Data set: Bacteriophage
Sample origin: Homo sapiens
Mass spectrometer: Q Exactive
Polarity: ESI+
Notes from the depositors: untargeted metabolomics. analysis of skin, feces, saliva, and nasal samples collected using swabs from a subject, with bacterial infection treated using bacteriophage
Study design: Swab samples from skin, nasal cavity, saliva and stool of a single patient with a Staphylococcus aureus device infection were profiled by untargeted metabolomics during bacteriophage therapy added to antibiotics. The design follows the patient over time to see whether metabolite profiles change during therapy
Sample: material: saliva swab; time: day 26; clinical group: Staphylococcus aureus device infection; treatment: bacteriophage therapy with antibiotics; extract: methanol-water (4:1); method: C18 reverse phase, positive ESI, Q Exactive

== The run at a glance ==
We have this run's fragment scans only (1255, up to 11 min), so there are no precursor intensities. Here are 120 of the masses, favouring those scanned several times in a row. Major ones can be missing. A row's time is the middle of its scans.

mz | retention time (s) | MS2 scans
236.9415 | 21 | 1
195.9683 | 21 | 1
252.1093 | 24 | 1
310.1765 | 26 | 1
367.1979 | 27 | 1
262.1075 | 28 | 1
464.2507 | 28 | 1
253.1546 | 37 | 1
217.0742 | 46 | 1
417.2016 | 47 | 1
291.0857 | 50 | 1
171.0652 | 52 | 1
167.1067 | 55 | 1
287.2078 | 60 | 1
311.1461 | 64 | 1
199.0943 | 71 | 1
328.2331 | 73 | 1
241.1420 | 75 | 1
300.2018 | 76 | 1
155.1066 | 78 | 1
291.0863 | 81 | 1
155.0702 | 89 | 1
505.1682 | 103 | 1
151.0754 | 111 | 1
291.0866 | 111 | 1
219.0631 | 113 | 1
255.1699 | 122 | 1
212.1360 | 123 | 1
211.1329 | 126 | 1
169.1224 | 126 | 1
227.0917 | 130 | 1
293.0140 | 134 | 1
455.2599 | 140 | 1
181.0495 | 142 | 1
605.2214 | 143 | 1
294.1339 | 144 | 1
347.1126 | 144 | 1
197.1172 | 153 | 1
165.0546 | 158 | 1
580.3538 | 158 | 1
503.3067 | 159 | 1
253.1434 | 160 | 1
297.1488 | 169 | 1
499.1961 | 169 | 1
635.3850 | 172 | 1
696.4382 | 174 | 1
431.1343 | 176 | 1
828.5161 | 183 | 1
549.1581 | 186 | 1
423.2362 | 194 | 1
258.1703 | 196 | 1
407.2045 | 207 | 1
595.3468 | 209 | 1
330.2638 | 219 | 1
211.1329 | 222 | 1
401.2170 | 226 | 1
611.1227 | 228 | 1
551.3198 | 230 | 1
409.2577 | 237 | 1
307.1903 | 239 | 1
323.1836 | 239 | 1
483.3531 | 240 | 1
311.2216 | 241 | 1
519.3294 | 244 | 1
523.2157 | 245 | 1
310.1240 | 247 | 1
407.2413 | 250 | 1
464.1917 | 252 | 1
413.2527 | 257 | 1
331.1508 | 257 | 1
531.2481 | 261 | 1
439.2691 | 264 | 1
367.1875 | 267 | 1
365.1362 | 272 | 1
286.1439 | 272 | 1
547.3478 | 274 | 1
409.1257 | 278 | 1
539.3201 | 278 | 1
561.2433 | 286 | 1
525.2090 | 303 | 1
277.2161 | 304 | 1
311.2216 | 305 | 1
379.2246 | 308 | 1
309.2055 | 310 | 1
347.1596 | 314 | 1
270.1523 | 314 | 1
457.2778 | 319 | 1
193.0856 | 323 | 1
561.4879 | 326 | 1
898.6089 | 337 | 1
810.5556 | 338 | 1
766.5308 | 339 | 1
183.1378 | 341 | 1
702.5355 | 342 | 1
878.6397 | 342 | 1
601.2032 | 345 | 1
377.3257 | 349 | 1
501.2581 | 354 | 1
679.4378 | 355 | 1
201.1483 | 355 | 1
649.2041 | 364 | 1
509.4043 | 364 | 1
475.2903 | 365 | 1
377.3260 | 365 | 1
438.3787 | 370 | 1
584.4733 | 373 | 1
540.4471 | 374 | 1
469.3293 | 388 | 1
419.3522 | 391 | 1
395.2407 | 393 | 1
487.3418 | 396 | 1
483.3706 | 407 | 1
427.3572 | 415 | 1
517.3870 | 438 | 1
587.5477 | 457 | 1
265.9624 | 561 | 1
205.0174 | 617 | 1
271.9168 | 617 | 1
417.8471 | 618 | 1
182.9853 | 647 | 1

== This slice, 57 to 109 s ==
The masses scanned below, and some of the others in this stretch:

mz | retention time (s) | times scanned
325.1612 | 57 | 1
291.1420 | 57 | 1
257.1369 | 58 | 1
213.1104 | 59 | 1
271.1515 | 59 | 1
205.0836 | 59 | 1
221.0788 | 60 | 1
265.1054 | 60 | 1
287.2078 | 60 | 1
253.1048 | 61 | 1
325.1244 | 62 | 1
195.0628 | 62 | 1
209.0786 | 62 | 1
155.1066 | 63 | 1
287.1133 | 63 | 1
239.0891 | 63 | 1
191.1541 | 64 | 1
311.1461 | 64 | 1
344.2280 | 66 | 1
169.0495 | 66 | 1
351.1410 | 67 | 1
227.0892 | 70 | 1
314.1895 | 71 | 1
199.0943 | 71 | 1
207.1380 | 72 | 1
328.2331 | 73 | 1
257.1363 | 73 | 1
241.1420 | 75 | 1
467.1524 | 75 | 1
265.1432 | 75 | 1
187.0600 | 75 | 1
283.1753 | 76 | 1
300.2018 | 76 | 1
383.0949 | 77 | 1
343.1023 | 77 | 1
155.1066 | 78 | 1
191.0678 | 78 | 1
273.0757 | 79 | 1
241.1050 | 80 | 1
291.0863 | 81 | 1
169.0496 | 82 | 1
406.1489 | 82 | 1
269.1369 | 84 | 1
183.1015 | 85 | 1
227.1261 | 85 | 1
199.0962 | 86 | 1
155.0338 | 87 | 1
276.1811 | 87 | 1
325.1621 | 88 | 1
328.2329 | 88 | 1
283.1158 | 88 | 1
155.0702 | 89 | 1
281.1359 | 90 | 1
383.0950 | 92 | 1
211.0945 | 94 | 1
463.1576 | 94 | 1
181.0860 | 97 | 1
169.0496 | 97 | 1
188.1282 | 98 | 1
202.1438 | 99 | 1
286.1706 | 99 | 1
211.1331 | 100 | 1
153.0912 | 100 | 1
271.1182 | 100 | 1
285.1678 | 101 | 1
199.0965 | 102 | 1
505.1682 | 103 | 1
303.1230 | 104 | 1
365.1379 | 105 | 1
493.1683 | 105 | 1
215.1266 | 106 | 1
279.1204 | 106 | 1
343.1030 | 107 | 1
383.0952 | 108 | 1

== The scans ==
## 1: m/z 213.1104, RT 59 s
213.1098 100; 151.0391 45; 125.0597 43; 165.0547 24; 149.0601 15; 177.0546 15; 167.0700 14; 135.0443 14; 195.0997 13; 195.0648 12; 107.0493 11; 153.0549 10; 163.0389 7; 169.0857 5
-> Ion formula probably C9H18NaO4+. This spectrum alone may not be enough to confirm it.

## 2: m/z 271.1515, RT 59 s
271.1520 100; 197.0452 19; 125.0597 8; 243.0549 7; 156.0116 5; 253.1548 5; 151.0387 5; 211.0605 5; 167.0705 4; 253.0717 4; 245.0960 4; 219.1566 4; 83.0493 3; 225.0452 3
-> Unassigned.

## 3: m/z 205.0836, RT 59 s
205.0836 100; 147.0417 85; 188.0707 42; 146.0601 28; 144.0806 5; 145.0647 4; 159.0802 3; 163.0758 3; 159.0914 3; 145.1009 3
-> Ion formula probably C10H14NaO3+. A better scan would help confirm this.
Assigned peaks:
- 145.0647 C10H9O+
- 147.0417 C7H8NaO2+ (C3H6O lost)
- 205.0836 C10H14NaO3+ (precursor)
Chance of each structure for C10H14O3 [M+Na]+:
- 2,2,6-trimethyl-7,7a-dihydro-3aH-1,3-benzodioxol-4-one, CC1=CC(=O)C2OC(C)(C)OC2C1, p=0.06
- 2,2-dimethyl-4,4a,8,8a-tetrahydro-1,3-benzodioxin-5-one, CC1(C)OCC2C(=O)C=CCC2O1, p=0.04
- 5-[(4S)-2,2-dimethyl-1,3-dioxolan-4-yl]penta-2,4-dienal, CC1(C)OCC(C=CC=CC=O)O1, p=0.04
- 2,2,3a-trimethyl-4,7a-dihydro-1,3-benzodioxol-5-one, CC1(C)OC2C=CC(=O)CC2(C)O1, p=0.03
- none of these, p=0.83

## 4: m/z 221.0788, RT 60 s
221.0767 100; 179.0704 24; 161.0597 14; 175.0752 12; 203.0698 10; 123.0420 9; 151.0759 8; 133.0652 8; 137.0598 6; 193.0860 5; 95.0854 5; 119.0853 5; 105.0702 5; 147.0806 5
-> Low-mass fragments fit 151.0759 C9H11O2+, 119.0853 C9H11+, 105.0702 C8H9+, 95.0854 C7H11+.

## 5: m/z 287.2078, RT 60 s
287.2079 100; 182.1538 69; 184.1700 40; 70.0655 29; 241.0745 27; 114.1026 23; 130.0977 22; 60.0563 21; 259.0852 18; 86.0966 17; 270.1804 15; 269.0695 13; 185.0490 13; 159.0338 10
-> C13H27N4O3+; most likely C13H26N4O3 as [M+H]+. No structure assigned. Class: Carboxylic acids and derivatives.
Assigned peaks:
- 70.0655 C4H8N+
- 86.0966 C5H12N+
- 114.1026 C5H12N3+
- 130.0977 C5H12N3O+
- 182.1538 C11H20NO+
- 184.1700 C11H22NO+
- 270.1804 C13H24N3O3+ (NH3 lost)
- 287.2079 C13H27N4O3+ (precursor)

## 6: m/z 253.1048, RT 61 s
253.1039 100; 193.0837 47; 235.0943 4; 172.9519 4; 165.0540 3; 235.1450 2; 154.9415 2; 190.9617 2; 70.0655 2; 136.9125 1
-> C11H18NaO5+; most likely C11H18O5 as [M+Na]+. No structure assigned.
Assigned peaks:
- 165.0540 C9H9O3+
- 193.0837 C9H14NaO3+ (C2H4O2 lost)
- 235.0943 C11H16NaO4+ (H2O lost)
- 253.1039 C11H18NaO5+ (precursor)

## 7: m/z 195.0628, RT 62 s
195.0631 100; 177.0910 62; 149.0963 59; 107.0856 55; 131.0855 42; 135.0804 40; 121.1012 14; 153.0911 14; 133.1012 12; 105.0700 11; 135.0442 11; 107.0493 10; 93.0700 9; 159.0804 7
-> Ion formula probably C8H12NaO4+.

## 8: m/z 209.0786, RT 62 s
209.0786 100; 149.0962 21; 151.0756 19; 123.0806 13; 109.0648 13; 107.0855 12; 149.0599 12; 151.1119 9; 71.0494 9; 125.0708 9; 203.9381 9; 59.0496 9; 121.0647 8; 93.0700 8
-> Low-mass fragments fit 123.0806 C8H11O+, 109.0648 C7H9O+, 107.0855 C8H11+, 93.0700 C7H9+, 71.0494 C4H7O+, 59.0496 C3H7O+.

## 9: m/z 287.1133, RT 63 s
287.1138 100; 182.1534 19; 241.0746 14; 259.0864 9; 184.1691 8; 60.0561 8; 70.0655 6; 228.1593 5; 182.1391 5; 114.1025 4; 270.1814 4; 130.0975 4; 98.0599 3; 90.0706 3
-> Low-mass fragments fit 130.0975 C5H12N3O+, 114.1025 C5H12N3+, 98.0599 C5H8NO+, 70.0655 C4H8N+. Often a marker: 70.0655 (proline immonium); isomers are possible.

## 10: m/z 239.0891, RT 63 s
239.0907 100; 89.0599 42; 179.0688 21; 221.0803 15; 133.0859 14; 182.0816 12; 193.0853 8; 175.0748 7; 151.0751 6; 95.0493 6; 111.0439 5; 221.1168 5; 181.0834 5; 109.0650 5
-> Losses from the precursor: C2H4O2 to 179.0688. Low-mass fragments fit 133.0859 C6H13O3+, 111.0439 C6H7O2+, 109.0650 C7H9O+, 95.0493 C6H7O+, 89.0599 C4H9O2+. Often a marker: 133.0859 (polyethylene glycol unit), 89.0599 (polyethylene glycol unit); isomers are possible.

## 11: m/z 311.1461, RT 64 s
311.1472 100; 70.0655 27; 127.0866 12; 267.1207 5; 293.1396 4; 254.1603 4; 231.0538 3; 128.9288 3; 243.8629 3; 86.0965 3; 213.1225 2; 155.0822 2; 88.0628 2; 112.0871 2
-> Low-mass fragments fit 127.0866 C6H11N2O+, 112.0871 C5H10N3+, 86.0965 C5H12N+, 70.0655 C4H8N+. Often a marker: 70.0655 (proline immonium); isomers are possible. Tentative formulas, best first: C12H19N6O4+, score 0.29.

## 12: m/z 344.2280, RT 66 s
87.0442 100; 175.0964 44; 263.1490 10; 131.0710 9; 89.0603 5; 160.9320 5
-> Tentatively heptaethylene glycol, OCCOCCOCCOCCOCCOCCOCCO (C14H30O8, [M+NH4]+).
Assigned peaks:
- 87.0442 C4H7O2+
- 89.0603 C4H9O2+
- 131.0710 C6H11O3+
- 175.0964 C8H15O4+
- 263.1490 C12H23O6+
Chance of each structure for C14H30O8 [M+NH4]+:
- heptaethylene glycol, OCCOCCOCCOCCOCCOCCOCCO, p=0.67
- none of these, p=0.33

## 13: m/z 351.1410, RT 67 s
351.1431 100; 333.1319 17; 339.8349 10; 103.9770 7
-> Ion formula probably C16H24NaO7+.

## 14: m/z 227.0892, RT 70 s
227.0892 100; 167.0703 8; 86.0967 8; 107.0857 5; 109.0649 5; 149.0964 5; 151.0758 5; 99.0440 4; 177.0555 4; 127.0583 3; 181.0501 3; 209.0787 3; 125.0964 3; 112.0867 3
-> Losses from the precursor: H2O to 209.0787. Low-mass fragments fit 125.0964 C8H13O+, 112.0867 C5H10N3+, 99.0440 C5H7O2+.

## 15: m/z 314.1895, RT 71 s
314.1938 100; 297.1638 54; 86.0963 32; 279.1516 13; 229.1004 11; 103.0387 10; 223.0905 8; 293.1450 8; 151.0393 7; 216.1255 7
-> Losses from the precursor: NH3 to 297.1638, H2O + NH3 to 279.1516. Tentative formulas, best first: C15H28N3O2S+, score 0.80. The first would be C15H27N3O2S as [M+H]+. If C15H28N3O2S+: assigned product ions: 297.1638 C15H25N2O2S+, 229.1004 C10H17N2O2S+, 86.0963 C5H12N+.

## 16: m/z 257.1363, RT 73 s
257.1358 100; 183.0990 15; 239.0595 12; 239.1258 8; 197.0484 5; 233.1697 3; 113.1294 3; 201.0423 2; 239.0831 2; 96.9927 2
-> Composition C11H22NaO5+; not identified further. A better scan would help confirm this.

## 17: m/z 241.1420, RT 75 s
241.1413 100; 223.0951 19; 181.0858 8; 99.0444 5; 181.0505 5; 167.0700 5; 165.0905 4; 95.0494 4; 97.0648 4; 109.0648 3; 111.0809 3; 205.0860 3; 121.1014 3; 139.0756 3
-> Low-mass fragments fit 139.0756 C8H11O2+, 121.1014 C9H13+, 111.0809 C7H11O+, 109.0648 C7H9O+, 99.0444 C5H7O2+, 97.0648 C6H9O+, 95.0494 C6H7O+.

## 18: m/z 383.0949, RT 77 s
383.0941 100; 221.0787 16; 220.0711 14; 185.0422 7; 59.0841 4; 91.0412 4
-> Ion formula probably C15H20NaO10+.
Assigned peaks:
- 185.0422 C6H10NaO5+
- 220.0711 C10H13NaO4+•
- 221.0787 C10H14NaO4+
- 383.0941 C15H20NaO10+ (precursor)

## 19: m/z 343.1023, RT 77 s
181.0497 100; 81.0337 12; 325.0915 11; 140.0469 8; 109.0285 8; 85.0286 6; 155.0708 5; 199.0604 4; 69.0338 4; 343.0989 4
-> [M+H-H2O]+ of C15H20O10; a weak lead is COc1cc(C(=O)OCC2OC(O)C(O)C(O)C2O)cc(OC)c1O or something close to it. Class: Tannins.
Assigned peaks:
- 81.0337 C5H5O+
- 85.0286 C4H5O2+
- 109.0285 C6H5O2+
- 155.0708 C8H11O3+
- 181.0497 C9H9O4+
- 325.0915 C15H17O8+ (H2O lost)
- 343.0989 C15H19O9+ (precursor)

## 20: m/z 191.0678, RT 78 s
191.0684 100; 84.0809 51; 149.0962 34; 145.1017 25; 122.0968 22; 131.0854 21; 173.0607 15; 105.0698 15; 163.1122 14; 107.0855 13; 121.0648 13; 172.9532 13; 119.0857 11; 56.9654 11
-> Low-mass fragments fit 121.0648 C8H9O+, 119.0857 C9H11+, 107.0855 C8H11+, 105.0698 C8H9+, 84.0809 C5H10N+. Often a marker: 84.0809 (lysine or pipecolate immonium); isomers are possible.

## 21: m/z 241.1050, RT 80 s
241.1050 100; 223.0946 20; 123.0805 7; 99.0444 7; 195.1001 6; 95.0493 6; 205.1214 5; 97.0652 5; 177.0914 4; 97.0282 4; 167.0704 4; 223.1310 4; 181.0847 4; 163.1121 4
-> Ion formula probably C10H18NaO5+. A better scan would help confirm this.
Assigned peaks:
- 95.0493 C6H7O+
- 97.0282 C5H5O2+
- 97.0652 C6H9O+
- 99.0444 C5H7O2+
- 123.0805 C8H11O+
- 167.0704 C9H11O3+
- 195.1001 C9H16NaO3+ (CH2O2 lost)
- 223.0946 C10H16NaO4+ (H2O lost)
- 241.1050 C10H18NaO5+ (precursor)

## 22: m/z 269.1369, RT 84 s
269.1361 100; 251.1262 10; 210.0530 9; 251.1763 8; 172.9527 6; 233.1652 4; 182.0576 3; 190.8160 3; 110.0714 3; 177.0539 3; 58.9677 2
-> Ion formula probably C12H22NaO5+. A better scan would help confirm this.

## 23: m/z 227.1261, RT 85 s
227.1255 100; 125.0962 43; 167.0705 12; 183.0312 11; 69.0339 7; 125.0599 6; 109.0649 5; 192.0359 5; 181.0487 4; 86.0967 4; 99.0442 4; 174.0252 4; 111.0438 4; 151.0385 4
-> Low-mass fragments fit 167.0705 C9H11O3+, 125.0962 C8H13O+, 125.0599 C7H9O2+, 111.0438 C6H7O2+, 109.0649 C7H9O+, 99.0442 C5H7O2+, 86.0967 C5H12N+.

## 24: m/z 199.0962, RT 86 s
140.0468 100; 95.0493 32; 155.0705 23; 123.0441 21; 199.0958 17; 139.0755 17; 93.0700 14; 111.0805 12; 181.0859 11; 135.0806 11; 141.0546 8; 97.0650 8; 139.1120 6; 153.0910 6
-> Ion formula probably C10H15O4+. A better scan would help confirm this.
Assigned peaks:
- 93.0700 C7H9+
- 95.0493 C6H7O+
- 97.0650 C6H9O+
- 111.0805 C7H11O+ (C3H4O3 lost)
- 123.0441 C7H7O2+ (C3H8O2 lost)
- 135.0806 C9H11O+ (CH2O2 + H2O lost)
- 139.0755 C8H11O2+ (C2H4O2 lost)
- 140.0468 C7H8O3+•
- 141.0546 C7H9O3+ (C3H6O lost)
- 153.0910 C9H13O2+ (CH2O2 lost)
- 155.0705 C8H11O3+ (C2H4O lost)
- 181.0859 C10H13O3+ (H2O lost)
- 199.0958 C10H15O4+ (precursor)

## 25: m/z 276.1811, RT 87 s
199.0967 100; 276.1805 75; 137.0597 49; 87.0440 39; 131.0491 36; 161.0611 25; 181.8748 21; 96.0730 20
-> Composition C13H26NO5+; not identified further. A better scan would help confirm this.
Assigned peaks:
- 87.0440 C4H7O2+
- 131.0491 C9H7O+
- 137.0597 C8H9O2+
- 199.0967 C10H15O4+
- 276.1805 C13H26NO5+ (precursor)
Chance of each structure for C13H26NO5 [M]+:
- C[N+](C)(C)CCOC(=O)CC(O)CCCCC(=O)O (in silico), p=0.10
- none of these, p=0.90

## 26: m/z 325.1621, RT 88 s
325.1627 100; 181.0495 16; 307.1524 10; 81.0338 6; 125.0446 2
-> Ion formula probably C15H26NaO6+.
Assigned peaks:
- 81.0338 C5H5O+
- 125.0446 C3H9O5+
- 307.1524 C15H24NaO5+ (H2O lost)
- 325.1627 C15H26NaO6+ (precursor)

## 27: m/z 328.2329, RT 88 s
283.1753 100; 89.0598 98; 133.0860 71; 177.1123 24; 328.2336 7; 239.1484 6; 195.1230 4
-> Tentatively CCOCCOCCOCCOCCOCCOCCO (C14H30O7, [M+NH4]+). Class: Organooxygen compounds.
Assigned peaks:
- 89.0598 C4H9O2+
- 133.0860 C6H13O3+
- 177.1123 C8H17O4+
- 195.1230 C8H19O5+
- 239.1484 C10H23O6+ (C4H11NO lost)
- 283.1753 C12H27O7+ (C2H7N lost)
- 328.2336 C14H34NO7+ (precursor)
Chance of each structure for C14H30O7 [M+NH4]+:
- CCOCCOCCOCCOCCOCCOCCO, p=0.63
- none of these, p=0.37

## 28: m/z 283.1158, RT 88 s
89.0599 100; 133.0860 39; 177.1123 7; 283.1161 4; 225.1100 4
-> Low-mass fragments fit 133.0860 C6H13O3+, 89.0599 C4H9O2+. Often a marker: 133.0860 (polyethylene glycol unit), 89.0599 (polyethylene glycol unit); isomers are possible.

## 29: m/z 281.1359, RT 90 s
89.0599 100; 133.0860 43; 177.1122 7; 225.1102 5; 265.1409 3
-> Ion formula probably C13H22NaO5+. This ion alone may not settle the call.
Assigned peaks:
- 89.0599 C4H9O2+
- 133.0860 C6H13O3+
- 177.1122 C8H17O4+
- 225.1102 C10H18NaO4+ (C3H4O lost)

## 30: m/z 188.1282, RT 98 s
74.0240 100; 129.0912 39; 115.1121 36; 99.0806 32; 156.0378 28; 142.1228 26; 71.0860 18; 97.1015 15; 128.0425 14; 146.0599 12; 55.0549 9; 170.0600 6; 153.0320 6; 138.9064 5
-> Tentatively 2-amino-4-oxononanoic acid, CCCCCC(=O)CC(N)C(=O)O (C9H17NO3, [M+H]+). Class: Carboxylic acids and derivatives.
Assigned peaks:
- 55.0549 C4H7+
- 71.0860 C5H11+
- 74.0240 C2H4NO2+
- 97.1015 C7H13+ (C2H5NO3 lost)
- 99.0806 C6H11O+ (C3H7NO2 lost)
- 115.1121 C7H15O+ (C2H3NO2 lost)
- 129.0912 C7H13O2+ (C2H5NO lost)
- 142.1228 C8H16NO+ (CH2O2 lost)
Chance of each structure for C9H17NO3 [M+H]+:
- 2-amino-4-oxononanoic acid, CCCCCC(=O)CC(N)C(=O)O, p=0.66
- none of these, p=0.34

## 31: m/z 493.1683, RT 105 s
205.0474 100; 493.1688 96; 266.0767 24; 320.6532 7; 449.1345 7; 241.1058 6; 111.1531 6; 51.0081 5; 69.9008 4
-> C22H30NaO11+; most likely C22H30O11 as [M+Na]+. No structure assigned. A better scan would help confirm this.
Assigned peaks:
- 205.0474 C9H10NaO4+
- 241.1058 C10H18NaO5+
- 266.0767 C11H15NaO6+•
- 493.1688 C22H30NaO11+ (precursor)
Chance of each structure for C22H30O11 [M+Na]+:
- COc1cc(C(O)C(CO)Oc2c(OC)cc(C(O)C(O)CO)cc2OC)cc(OC)c1O (in silico), p=0.15
- none of these, p=0.85

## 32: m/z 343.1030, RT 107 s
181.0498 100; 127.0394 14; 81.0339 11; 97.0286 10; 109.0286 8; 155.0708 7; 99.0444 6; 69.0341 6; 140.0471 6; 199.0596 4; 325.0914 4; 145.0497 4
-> [M+H-H2O]+ of C15H20O10; a weak lead is COc1cc(C(=O)OCC2OC(O)C(O)C(O)C2O)cc(OC)c1O or something close to it. Class: Tannins.
Assigned peaks:
- 69.0341 C4H5O+
- 81.0339 C5H5O+
- 97.0286 C5H5O2+
- 99.0444 C5H7O2+
- 109.0286 C6H5O2+
- 127.0394 C6H7O3+
- 155.0708 C8H11O3+
- 181.0498 C9H9O4+

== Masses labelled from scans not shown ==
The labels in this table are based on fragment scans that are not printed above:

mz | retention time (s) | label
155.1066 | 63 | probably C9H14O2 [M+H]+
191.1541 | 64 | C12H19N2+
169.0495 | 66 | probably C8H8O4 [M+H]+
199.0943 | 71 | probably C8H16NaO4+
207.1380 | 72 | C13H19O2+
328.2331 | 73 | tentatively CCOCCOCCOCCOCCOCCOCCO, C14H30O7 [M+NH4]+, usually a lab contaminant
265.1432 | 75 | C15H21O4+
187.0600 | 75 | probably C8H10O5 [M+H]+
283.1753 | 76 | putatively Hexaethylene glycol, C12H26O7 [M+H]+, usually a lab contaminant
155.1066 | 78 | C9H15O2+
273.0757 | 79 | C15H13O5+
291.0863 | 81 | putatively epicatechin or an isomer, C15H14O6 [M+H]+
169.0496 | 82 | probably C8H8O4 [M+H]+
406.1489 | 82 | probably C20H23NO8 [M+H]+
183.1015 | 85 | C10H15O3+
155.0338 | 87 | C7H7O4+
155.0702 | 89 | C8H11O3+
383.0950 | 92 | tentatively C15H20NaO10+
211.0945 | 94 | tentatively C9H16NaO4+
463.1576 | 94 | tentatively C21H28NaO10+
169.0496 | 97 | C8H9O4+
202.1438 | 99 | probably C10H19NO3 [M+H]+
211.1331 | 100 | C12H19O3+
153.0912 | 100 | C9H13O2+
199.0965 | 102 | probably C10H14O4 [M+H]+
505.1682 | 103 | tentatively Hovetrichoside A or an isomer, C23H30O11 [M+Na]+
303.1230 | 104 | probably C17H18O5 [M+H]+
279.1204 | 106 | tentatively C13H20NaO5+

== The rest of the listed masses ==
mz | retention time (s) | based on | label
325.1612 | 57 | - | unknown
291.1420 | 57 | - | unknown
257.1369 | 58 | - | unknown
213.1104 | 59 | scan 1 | tentatively C9H18NaO4+
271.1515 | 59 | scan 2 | unknown
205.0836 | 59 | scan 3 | tentatively C10H14NaO3+
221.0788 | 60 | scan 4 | unknown
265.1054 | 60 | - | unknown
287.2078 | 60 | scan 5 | probably C13H26N4O3 [M+H]+
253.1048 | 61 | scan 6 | probably C11H18O5 [M+Na]+
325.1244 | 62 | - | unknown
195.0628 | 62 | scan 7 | tentatively C8H12NaO4+
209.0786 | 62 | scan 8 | unknown
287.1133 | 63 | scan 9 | unknown
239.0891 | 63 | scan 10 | unknown
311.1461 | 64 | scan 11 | unknown
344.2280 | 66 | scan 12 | tentatively heptaethylene glycol, C14H30O8 [M+NH4]+, usually a lab contaminant
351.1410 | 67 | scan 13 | tentatively C16H24NaO7+
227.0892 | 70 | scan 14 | unknown
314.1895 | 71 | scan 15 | unknown
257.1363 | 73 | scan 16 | probably C11H22NaO5+
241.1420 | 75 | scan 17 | unknown
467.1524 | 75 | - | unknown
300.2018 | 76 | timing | probably [M+NH4]+ of the molecule that gives 283.1753 (putatively Hexaethylene glycol), usually a lab contaminant
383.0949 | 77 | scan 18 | tentatively C15H20NaO10+
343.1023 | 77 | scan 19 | tentatively COc1cc(C(=O)OCC2OC(O)C(O)C(O)C2O)cc(OC)c1O or an isomer, C15H20O10 [M+H-H2O]+
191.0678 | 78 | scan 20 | unknown
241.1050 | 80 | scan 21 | tentatively C10H18NaO5+
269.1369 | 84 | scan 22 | tentatively C12H22NaO5+
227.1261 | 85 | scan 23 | unknown
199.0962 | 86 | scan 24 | tentatively C10H15O4+
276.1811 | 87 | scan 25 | probably C13H26NO5+
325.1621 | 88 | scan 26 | tentatively C15H26NaO6+
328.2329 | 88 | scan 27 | tentatively CCOCCOCCOCCOCCOCCOCCO, C14H30O7 [M+NH4]+, usually a lab contaminant
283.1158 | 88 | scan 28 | unknown
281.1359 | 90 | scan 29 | tentatively C13H22NaO5+
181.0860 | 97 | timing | probably [M+H-H2O]+ of the molecule that gives 199.0965 (C10H14O4)
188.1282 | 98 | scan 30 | tentatively 2-amino-4-oxononanoic acid, C9H17NO3 [M+H]+
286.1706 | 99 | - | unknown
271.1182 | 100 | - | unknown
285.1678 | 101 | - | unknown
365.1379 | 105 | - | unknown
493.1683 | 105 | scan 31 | probably C22H30O11 [M+Na]+
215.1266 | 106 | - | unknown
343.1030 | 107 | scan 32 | tentatively COc1cc(C(=O)OCC2OC(O)C(O)C(O)C2O)cc(OC)c1O or an isomer, C15H20O10 [M+H-H2O]+
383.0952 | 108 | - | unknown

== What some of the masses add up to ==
- At 76 s, 2 masses probably come from one molecule, putatively Hexaethylene glycol (C12H26O7), usually a lab contaminant: 283.1753 [M+H]+ and 300.2018 [M+NH4]+.
- At 102 s, 2 masses probably come from one molecule, C10H14O4: 199.0965 [M+H]+ and 181.0860 [M+H-H2O]+.